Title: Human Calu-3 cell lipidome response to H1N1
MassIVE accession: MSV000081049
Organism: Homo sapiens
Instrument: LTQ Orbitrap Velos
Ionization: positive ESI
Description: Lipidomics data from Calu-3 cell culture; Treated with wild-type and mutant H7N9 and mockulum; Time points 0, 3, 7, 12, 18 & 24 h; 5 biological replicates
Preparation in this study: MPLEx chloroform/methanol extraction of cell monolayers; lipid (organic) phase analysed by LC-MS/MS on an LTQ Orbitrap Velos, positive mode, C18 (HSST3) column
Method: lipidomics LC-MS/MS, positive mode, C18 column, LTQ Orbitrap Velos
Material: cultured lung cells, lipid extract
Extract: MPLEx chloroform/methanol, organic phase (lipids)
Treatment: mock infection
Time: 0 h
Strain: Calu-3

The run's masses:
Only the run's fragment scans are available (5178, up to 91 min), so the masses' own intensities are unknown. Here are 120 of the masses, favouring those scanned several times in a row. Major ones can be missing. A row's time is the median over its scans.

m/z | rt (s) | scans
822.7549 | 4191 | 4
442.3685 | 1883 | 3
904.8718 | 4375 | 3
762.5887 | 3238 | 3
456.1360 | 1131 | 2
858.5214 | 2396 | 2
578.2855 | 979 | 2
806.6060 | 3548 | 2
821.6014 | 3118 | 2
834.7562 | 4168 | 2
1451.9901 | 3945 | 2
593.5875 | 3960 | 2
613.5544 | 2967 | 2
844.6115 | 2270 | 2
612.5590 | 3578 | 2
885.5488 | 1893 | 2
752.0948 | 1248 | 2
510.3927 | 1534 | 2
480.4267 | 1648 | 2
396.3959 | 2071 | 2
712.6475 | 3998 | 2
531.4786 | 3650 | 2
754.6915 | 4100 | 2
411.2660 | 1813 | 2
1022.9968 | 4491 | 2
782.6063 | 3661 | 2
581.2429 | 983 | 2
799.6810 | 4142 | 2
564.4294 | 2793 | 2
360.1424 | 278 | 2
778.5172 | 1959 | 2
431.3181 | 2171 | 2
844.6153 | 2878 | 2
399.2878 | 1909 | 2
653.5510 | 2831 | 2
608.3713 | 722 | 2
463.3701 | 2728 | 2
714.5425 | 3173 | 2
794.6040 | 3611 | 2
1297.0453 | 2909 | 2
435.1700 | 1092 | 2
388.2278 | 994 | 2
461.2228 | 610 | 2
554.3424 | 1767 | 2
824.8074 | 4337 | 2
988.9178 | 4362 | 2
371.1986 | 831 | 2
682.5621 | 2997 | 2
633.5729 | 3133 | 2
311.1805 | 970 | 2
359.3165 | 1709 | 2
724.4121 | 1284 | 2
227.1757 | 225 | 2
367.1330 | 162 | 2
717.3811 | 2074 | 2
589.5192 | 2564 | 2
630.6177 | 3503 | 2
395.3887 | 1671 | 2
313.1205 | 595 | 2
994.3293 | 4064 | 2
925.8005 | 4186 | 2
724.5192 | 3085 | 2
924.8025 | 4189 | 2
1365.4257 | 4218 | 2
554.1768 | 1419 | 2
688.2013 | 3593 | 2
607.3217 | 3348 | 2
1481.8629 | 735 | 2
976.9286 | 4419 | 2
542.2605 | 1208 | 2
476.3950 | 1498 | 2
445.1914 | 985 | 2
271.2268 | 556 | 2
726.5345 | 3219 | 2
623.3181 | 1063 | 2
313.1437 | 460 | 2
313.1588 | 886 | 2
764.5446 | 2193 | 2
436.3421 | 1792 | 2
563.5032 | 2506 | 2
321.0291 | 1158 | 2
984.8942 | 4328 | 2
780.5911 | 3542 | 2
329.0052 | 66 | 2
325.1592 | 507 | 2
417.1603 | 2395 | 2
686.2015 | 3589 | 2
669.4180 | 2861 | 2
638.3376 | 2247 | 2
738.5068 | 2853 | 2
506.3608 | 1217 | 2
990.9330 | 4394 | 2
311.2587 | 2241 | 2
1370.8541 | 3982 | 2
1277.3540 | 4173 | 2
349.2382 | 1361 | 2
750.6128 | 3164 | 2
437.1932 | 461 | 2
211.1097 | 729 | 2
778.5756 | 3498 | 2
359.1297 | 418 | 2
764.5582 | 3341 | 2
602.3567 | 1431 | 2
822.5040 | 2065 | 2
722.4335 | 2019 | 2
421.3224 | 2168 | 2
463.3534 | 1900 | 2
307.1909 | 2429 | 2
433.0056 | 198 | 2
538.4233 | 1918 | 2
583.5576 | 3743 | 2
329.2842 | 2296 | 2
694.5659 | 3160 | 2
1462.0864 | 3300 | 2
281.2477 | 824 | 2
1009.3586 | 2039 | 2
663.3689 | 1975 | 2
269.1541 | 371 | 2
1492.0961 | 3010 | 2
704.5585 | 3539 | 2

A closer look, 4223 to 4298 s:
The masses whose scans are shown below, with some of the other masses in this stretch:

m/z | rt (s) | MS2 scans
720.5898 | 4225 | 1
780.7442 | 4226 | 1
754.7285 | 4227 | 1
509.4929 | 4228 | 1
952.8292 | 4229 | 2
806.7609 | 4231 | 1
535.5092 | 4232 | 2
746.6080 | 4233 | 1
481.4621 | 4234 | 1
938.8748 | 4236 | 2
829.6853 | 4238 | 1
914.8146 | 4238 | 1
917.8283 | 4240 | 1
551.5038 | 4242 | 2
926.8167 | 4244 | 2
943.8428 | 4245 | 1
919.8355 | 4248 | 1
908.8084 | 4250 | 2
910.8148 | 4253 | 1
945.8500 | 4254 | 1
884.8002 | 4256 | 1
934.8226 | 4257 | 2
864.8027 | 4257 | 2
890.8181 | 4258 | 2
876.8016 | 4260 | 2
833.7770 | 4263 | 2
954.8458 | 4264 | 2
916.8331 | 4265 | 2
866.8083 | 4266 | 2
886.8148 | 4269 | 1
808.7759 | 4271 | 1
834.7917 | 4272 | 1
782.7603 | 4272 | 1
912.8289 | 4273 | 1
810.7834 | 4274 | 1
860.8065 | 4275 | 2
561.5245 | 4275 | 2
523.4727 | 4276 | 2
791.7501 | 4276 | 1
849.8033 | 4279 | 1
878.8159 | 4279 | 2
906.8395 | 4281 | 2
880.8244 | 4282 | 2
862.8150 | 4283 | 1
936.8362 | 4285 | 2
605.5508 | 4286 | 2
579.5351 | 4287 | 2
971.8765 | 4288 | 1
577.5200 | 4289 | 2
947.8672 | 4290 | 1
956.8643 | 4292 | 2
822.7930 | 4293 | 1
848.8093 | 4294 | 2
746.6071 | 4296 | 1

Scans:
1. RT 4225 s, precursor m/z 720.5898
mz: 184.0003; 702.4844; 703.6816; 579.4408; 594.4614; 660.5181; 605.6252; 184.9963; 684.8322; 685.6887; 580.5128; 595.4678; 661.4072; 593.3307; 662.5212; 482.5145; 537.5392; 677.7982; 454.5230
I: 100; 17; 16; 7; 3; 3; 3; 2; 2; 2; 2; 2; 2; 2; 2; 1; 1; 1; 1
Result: Ion formula probably C40H83NO7P+. Confidence 0.74.
Peak formulas, by exact mass:
  184.0003 = C3H7NO6P+
  579.4408 = C31H64O7P+

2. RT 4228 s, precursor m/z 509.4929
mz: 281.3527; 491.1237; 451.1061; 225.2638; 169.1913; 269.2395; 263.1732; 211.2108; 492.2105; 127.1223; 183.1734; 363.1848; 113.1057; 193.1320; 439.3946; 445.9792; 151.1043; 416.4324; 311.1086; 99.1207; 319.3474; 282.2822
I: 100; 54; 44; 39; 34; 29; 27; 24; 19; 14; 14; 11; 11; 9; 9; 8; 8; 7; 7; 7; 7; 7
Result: Ion formula probably C33H65O3+. A better scan would help confirm this. Much of the strong signal is not assigned to this ion.

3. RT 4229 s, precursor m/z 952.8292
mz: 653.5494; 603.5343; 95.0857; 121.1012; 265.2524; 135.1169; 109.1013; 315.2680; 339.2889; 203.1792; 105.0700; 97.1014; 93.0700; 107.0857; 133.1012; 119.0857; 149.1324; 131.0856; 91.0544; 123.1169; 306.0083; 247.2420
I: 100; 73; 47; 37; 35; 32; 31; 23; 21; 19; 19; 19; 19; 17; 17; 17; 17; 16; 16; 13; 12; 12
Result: Lipid: TG 58:6 (C61H106O6, [M+NH4]+).
Peak formulas, by exact mass:
  91.0544 = C7H7+
  93.0700 = C7H9+
  95.0857 = C7H11+
  97.1014 = C7H13+
  105.0700 = C8H9+
  107.0857 = C8H11+
  109.1013 = C8H13+
  119.0857 = C9H11+
  121.1012 = C9H13+
  123.1169 = C9H15+
  131.0856 = C10H11+
  133.1012 = C10H13+
  135.1169 = C10H15+
  149.1324 = C11H17+
  203.1792 = C15H23+
  247.2420 = C18H31+
  265.2524 = C18H33O+
  315.2680 = C22H35O+
  339.2889 = C21H39O3+
  603.5343 = C39H71O4+
  653.5494 = C43H73O4+

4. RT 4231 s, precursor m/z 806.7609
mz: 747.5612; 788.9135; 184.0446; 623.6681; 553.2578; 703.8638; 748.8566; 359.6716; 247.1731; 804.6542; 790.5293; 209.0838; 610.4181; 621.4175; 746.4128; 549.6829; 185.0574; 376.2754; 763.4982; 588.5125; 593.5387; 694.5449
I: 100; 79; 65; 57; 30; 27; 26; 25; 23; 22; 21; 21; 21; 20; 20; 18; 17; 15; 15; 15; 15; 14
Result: Ion formula probably C51H100NO5+. A better scan would help confirm this.

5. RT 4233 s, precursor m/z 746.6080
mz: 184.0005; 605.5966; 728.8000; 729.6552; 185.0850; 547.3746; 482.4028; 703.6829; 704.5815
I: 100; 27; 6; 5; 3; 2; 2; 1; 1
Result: Tentatively the lipid PE O-37:1 (C42H84NO7P, [M+H]+). Confidence 0.59.
Peak formulas, by exact mass:
  184.0005 = C3H7NO6P+

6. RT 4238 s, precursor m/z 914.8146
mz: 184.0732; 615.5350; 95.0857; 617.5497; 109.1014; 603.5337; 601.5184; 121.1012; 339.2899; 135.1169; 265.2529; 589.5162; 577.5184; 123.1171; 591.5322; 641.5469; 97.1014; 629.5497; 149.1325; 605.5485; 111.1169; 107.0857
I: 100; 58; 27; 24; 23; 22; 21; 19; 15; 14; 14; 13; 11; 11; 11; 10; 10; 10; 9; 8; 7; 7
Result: triacylglycerol; TG 55:4; C58H104O6; [M+NH4]+. Sum composition; the individual chains are not resolved.
Peak formulas, by exact mass:
  95.0857 = C7H11+
  97.1014 = C7H13+
  107.0857 = C8H11+
  109.1014 = C8H13+
  111.1169 = C8H15+
  121.1012 = C9H13+
  123.1171 = C9H15+
  135.1169 = C10H15+
  149.1325 = C11H17+
  265.2529 = C18H33O+
  339.2899 = C21H39O3+
  577.5184 = C37H69O4+
  601.5184 = C39H69O4+
  603.5337 = C39H71O4+
  605.5485 = C39H73O4+
  615.5350 = C40H71O4+
  617.5497 = C40H73O4+
  629.5497 = C41H73O4+

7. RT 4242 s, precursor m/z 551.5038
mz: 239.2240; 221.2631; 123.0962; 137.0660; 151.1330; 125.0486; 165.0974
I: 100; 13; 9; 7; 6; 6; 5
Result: Composition C35H67O4+; not identified further. A better scan would help confirm this.

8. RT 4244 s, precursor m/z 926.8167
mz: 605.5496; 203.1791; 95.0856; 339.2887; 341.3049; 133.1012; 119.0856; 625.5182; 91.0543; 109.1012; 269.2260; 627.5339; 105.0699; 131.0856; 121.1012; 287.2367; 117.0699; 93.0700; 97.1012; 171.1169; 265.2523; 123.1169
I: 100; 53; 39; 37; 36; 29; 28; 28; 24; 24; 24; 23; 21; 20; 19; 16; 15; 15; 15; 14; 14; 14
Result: Lipid: TG 56:5 (C59H104O6, [M+NH4]+). Sum composition; the individual chains are not resolved.
Peak formulas, by exact mass:
  91.0543 = C7H7+
  93.0700 = C7H9+
  95.0856 = C7H11+
  97.1012 = C7H13+
  105.0699 = C8H9+
  109.1012 = C8H13+
  117.0699 = C9H9+
  119.0856 = C9H11+
  121.1012 = C9H13+
  123.1169 = C9H15+
  131.0856 = C10H11+
  133.1012 = C10H13+
  171.1169 = C13H15+
  203.1791 = C15H23+
  265.2523 = C18H33O+
  269.2260 = C20H29+
  287.2367 = C20H31O+
  339.2887 = C21H39O3+
  341.3049 = C21H41O3+
  605.5496 = C39H73O4+
  625.5182 = C41H69O4+
  627.5339 = C41H71O4+

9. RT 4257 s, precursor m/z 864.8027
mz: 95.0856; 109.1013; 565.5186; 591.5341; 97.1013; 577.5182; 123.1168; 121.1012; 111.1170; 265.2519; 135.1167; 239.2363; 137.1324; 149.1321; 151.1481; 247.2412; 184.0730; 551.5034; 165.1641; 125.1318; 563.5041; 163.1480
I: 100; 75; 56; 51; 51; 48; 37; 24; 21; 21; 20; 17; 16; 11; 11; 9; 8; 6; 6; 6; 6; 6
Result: [M+NH4]+ of TG 51:1, C54H102O6 (rule-based lipid annotation).
Peak formulas, by exact mass:
  95.0856 = C7H11+
  97.1013 = C7H13+
  109.1013 = C8H13+
  111.1170 = C8H15+
  121.1012 = C9H13+
  123.1168 = C9H15+
  125.1318 = C9H17+
  135.1167 = C10H15+
  137.1324 = C10H17+
  149.1321 = C11H17+
  151.1481 = C11H19+
  163.1480 = C12H19+
  165.1641 = C12H21+
  239.2363 = C16H31O+
  247.2412 = C18H31+
  265.2519 = C18H33O+
  551.5034 = C35H67O4+
  563.5041 = C36H67O4+
  565.5186 = C36H69O4+
  577.5182 = C37H69O4+
  591.5341 = C38H71O4+

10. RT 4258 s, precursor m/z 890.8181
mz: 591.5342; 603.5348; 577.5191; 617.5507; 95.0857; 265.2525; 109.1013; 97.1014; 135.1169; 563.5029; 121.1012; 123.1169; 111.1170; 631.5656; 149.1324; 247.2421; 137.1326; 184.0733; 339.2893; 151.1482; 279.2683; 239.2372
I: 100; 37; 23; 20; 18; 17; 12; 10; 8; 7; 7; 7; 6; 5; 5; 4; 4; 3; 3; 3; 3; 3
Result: Level 3: TG 53:2 | C56H104O6 | [M+NH4]+.
Peak formulas, by exact mass:
  95.0857 = C7H11+
  97.1014 = C7H13+
  109.1013 = C8H13+
  111.1170 = C8H15+
  121.1012 = C9H13+
  123.1169 = C9H15+
  135.1169 = C10H15+
  149.1324 = C11H17+
  247.2421 = C18H31+
  265.2525 = C18H33O+
  563.5029 = C36H67O4+
  577.5191 = C37H69O4+
  591.5342 = C38H71O4+
  603.5348 = C39H71O4+
  617.5507 = C40H73O4+
  631.5656 = C41H75O4+

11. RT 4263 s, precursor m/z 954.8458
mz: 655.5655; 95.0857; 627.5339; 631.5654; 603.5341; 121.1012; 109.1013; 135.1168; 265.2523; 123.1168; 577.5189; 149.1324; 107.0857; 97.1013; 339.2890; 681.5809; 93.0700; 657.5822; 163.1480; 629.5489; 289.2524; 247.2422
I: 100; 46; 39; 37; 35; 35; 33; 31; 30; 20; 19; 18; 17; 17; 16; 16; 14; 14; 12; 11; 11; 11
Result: [M+NH4]+ of TG 58:5, C61H108O6 (rule-based lipid annotation).
Peak formulas, by exact mass:
  93.0700 = C7H9+
  95.0857 = C7H11+
  97.1013 = C7H13+
  107.0857 = C8H11+
  109.1013 = C8H13+
  121.1012 = C9H13+
  123.1168 = C9H15+
  135.1168 = C10H15+
  149.1324 = C11H17+
  163.1480 = C12H19+
  247.2422 = C18H31+
  265.2523 = C18H33O+
  289.2524 = C20H33O+
  339.2890 = C21H39O3+
  577.5189 = C37H69O4+
  603.5341 = C39H71O4+
  627.5339 = C41H71O4+
  629.5489 = C41H73O4+
  631.5654 = C41H75O4+
  655.5655 = C43H75O4+
  657.5822 = C43H77O4+
  681.5809 = C45H77O4+

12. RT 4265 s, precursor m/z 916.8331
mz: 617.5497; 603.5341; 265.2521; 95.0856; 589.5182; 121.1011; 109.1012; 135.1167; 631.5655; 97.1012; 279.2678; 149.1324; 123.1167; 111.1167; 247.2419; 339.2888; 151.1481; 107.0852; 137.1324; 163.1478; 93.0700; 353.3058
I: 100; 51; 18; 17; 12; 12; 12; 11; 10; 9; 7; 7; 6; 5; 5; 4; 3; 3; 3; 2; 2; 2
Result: triacylglycerol; TG 55:3; C58H106O6; [M+NH4]+.
Peak formulas, by exact mass:
  95.0856 = C7H11+
  97.1012 = C7H13+
  109.1012 = C8H13+
  111.1167 = C8H15+
  121.1011 = C9H13+
  123.1167 = C9H15+
  135.1167 = C10H15+
  149.1324 = C11H17+
  247.2419 = C18H31+
  265.2521 = C18H33O+
  279.2678 = C19H35O+
  339.2888 = C21H39O3+
  589.5182 = C38H69O4+
  603.5341 = C39H71O4+
  617.5497 = C40H73O4+
  631.5655 = C41H75O4+

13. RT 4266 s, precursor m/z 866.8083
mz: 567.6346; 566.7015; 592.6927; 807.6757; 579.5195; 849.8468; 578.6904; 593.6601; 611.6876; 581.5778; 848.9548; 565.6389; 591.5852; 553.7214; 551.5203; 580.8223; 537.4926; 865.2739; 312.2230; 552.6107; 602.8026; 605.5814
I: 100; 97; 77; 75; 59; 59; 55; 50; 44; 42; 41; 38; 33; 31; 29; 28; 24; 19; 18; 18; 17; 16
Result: Ion formula probably C54H106NO6+. The selected precursor is its M+2 isotope peak.

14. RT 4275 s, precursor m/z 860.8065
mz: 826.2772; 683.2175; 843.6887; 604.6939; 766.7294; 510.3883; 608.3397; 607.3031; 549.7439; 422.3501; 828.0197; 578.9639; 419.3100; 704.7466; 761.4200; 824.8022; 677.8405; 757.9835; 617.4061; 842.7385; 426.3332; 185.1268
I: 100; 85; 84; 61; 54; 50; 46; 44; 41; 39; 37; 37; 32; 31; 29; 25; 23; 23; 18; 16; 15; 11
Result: Ion formula probably C55H106NO5+. Another ion of the same compound would help confirm this.

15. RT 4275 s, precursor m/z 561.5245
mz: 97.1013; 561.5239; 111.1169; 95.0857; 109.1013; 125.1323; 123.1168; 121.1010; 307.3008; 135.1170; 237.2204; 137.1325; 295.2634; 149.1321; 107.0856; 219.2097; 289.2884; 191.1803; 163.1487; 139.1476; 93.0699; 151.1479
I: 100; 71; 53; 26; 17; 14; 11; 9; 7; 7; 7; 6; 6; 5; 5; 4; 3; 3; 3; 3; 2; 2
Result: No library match. Ranked ion formulas (unconfirmed): C37H69O3+ 0.89. Assuming C37H69O3+: fragment formulas: 307.3008 C21H39O+, 295.2634 C19H35O2+, 237.2204 C16H29O+, 149.1321 C11H17+, 137.1325 C10H17+, 135.1170 C10H15+, 125.1323 C9H17+, 123.1168 C9H15+, 121.1010 C9H13+, 111.1169 C8H15+, 109.1013 C8H13+, 107.0856 C8H11+, 97.1013 C7H13+, 95.0857 C7H11+.

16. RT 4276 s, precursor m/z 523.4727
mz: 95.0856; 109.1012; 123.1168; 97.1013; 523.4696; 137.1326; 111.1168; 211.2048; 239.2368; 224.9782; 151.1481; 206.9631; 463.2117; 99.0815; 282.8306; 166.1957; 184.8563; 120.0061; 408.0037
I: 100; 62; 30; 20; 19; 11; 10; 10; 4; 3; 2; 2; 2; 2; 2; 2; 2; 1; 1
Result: Ion formula probably C33H63O4+.
Peak formulas, by exact mass:
  95.0856 = C7H11+
  97.1013 = C7H13+
  109.1012 = C8H13+
  111.1168 = C8H15+
  123.1168 = C9H15+
  137.1326 = C10H17+
  211.2048 = C14H27O+
  239.2368 = C16H31O+
  523.4696 = C33H63O4+ precursor

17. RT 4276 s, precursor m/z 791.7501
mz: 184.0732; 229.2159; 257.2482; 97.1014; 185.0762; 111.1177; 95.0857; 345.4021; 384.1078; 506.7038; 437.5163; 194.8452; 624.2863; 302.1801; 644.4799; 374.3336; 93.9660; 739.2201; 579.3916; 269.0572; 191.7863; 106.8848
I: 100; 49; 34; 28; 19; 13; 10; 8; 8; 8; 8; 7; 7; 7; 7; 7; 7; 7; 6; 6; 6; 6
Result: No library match. Formula: undetermined. Fragments with one fitting formula: 97.1014 C7H13+, 95.0857 C7H11+.

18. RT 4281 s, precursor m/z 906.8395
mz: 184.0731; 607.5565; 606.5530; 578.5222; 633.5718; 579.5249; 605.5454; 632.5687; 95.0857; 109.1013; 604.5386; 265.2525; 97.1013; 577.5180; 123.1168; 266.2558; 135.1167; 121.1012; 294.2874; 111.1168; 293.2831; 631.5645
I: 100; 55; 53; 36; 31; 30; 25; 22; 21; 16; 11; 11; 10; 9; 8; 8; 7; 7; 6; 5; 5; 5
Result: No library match. Formula: undetermined. Fragments with one fitting formula: 135.1167 C10H15+, 123.1168 C9H15+, 121.1012 C9H13+, 111.1168 C8H15+, 109.1013 C8H13+, 97.1013 C7H13+, 95.0857 C7H11+.

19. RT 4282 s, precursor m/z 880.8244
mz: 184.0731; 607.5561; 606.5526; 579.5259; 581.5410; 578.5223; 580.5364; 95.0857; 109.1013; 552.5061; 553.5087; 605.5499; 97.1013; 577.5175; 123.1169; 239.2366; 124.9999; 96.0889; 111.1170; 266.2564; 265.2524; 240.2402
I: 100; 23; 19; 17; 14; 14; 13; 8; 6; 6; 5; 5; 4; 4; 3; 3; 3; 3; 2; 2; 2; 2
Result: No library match. Formula: undetermined. Fragments with one fitting formula: 109.1013 C8H13+, 95.0857 C7H11+.

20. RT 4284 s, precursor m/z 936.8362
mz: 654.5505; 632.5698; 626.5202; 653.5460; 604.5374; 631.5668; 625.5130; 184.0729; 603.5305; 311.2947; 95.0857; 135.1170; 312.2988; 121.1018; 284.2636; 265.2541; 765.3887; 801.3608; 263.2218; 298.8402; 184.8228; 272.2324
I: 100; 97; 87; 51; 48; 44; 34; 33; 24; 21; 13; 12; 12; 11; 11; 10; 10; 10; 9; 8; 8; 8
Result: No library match. Formula: undetermined. Fragments with one fitting formula: 135.1170 C10H15+, 121.1018 C9H13+, 95.0857 C7H11+.

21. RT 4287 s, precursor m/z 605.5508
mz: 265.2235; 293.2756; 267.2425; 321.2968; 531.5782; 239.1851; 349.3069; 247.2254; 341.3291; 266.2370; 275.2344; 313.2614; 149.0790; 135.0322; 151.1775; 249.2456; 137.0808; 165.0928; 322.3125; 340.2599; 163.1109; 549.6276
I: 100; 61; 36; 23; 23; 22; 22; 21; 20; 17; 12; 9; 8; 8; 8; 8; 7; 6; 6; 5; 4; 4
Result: Composition C39H73O4+; not identified further. A better scan would help confirm this.

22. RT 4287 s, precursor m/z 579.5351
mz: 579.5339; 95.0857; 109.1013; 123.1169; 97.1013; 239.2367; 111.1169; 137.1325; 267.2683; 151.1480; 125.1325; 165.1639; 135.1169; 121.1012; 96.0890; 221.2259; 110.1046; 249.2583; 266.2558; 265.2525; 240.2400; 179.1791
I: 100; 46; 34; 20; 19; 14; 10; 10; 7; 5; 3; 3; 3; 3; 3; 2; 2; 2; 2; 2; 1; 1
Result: Ion formula probably C37H71O4+.
Peak formulas, by exact mass:
  95.0857 = C7H11+
  97.1013 = C7H13+
  109.1013 = C8H13+
  111.1169 = C8H15+
  121.1012 = C9H13+
  123.1169 = C9H15+
  125.1325 = C9H17+
  135.1169 = C10H15+
  137.1325 = C10H17+
  151.1480 = C11H19+
  165.1639 = C12H21+
  221.2259 = C16H29+
  239.2367 = C16H31O+
  249.2583 = C18H33+
  265.2525 = C18H33O+
  267.2683 = C18H35O+
  579.5339 = C37H71O4+ precursor

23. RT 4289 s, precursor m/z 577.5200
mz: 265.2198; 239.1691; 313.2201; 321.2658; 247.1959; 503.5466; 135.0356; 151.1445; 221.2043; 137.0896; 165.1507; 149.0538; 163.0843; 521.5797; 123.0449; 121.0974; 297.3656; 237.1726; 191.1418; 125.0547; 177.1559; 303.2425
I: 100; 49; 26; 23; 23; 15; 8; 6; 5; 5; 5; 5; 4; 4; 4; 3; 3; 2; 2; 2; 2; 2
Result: Composition C37H69O4+; not identified further. A better scan would help confirm this.

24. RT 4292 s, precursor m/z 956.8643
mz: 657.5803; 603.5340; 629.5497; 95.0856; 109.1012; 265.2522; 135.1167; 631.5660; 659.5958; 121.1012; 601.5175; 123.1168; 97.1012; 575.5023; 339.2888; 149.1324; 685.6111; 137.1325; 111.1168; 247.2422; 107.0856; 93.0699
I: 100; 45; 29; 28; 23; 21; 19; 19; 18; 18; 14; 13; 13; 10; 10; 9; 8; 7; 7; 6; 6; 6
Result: triacylglycerol; TG 58:4; C61H110O6; [M+NH4]+.
Peak formulas, by exact mass:
  93.0699 = C7H9+
  95.0856 = C7H11+
  97.1012 = C7H13+
  107.0856 = C8H11+
  109.1012 = C8H13+
  111.1168 = C8H15+
  121.1012 = C9H13+
  123.1168 = C9H15+
  135.1167 = C10H15+
  137.1325 = C10H17+
  149.1324 = C11H17+
  247.2422 = C18H31+
  265.2522 = C18H33O+
  339.2888 = C21H39O3+
  575.5023 = C37H67O4+
  601.5175 = C39H69O4+
  603.5340 = C39H71O4+
  629.5497 = C41H73O4+
  631.5660 = C41H75O4+
  657.5803 = C43H77O4+
  659.5958 = C43H79O4+
  685.6111 = C45H81O4+

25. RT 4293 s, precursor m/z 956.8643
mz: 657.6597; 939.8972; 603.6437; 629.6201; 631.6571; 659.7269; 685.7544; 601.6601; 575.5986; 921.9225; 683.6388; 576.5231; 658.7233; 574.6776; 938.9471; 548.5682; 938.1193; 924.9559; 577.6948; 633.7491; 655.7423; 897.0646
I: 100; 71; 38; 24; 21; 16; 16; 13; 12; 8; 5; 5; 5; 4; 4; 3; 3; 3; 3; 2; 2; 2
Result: Ion formula probably C61H114NO6+.

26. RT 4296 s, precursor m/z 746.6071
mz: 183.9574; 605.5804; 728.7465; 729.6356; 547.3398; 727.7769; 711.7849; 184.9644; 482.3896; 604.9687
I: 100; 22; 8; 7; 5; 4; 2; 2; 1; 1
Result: Ion formula probably C42H85NO7P+.

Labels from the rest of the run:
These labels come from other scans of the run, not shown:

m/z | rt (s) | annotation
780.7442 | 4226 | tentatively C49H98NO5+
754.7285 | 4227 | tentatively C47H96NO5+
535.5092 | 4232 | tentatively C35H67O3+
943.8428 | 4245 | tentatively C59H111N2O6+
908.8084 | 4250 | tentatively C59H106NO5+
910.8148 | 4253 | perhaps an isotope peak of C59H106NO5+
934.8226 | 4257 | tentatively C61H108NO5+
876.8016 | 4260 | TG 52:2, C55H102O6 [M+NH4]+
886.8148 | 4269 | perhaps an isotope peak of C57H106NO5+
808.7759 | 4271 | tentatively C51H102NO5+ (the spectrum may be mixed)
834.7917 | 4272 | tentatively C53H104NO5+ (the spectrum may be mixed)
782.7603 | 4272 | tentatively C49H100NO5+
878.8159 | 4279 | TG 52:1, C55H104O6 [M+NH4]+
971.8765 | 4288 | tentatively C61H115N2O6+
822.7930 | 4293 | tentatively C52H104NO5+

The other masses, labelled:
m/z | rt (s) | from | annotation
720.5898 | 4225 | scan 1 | tentatively C40H83NO7P+
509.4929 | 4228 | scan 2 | tentatively C33H65O3+ (the spectrum may be mixed)
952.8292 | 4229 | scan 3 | TG 58:6, C61H106O6 [M+NH4]+
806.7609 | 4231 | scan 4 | tentatively C51H100NO5+
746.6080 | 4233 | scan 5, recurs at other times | tentatively PE O-37:1, C42H84NO7P [M+H]+ (perhaps background, or a peak's tail)
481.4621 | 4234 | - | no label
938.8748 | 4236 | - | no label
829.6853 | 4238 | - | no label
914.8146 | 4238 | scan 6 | TG 55:4, C58H104O6 [M+NH4]+
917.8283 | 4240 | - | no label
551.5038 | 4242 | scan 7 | probably C35H67O4+
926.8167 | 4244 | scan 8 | TG 56:5, C59H104O6 [M+NH4]+
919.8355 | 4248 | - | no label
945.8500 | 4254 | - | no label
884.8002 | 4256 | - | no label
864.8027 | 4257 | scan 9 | TG 51:1, C54H102O6 [M+NH4]+
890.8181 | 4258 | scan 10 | TG 53:2, C56H104O6 [M+NH4]+
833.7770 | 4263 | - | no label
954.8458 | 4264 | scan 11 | TG 58:5, C61H108O6 [M+NH4]+
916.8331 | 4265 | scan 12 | TG 55:3, C58H106O6 [M+NH4]+
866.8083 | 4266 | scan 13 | perhaps an isotope peak of C54H106NO6+
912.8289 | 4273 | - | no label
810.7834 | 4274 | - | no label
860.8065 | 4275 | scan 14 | tentatively C55H106NO5+
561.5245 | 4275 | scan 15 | no label
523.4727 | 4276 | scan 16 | tentatively C33H63O4+
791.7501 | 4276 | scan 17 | no label
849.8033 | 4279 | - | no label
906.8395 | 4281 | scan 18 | no label
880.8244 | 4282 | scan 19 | no label
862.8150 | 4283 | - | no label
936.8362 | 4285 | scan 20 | no label
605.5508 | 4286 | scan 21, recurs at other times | probably C39H73O4+ (perhaps background, or a peak's tail)
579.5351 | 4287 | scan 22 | tentatively C37H71O4+
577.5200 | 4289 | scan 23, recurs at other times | probably C37H69O4+ (perhaps background, or a peak's tail)
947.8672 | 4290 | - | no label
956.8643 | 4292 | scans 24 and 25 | TG 58:4, C61H110O6 [M+NH4]+
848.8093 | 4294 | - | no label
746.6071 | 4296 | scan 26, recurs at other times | tentatively C42H85NO7P+ (perhaps background, or a peak's tail)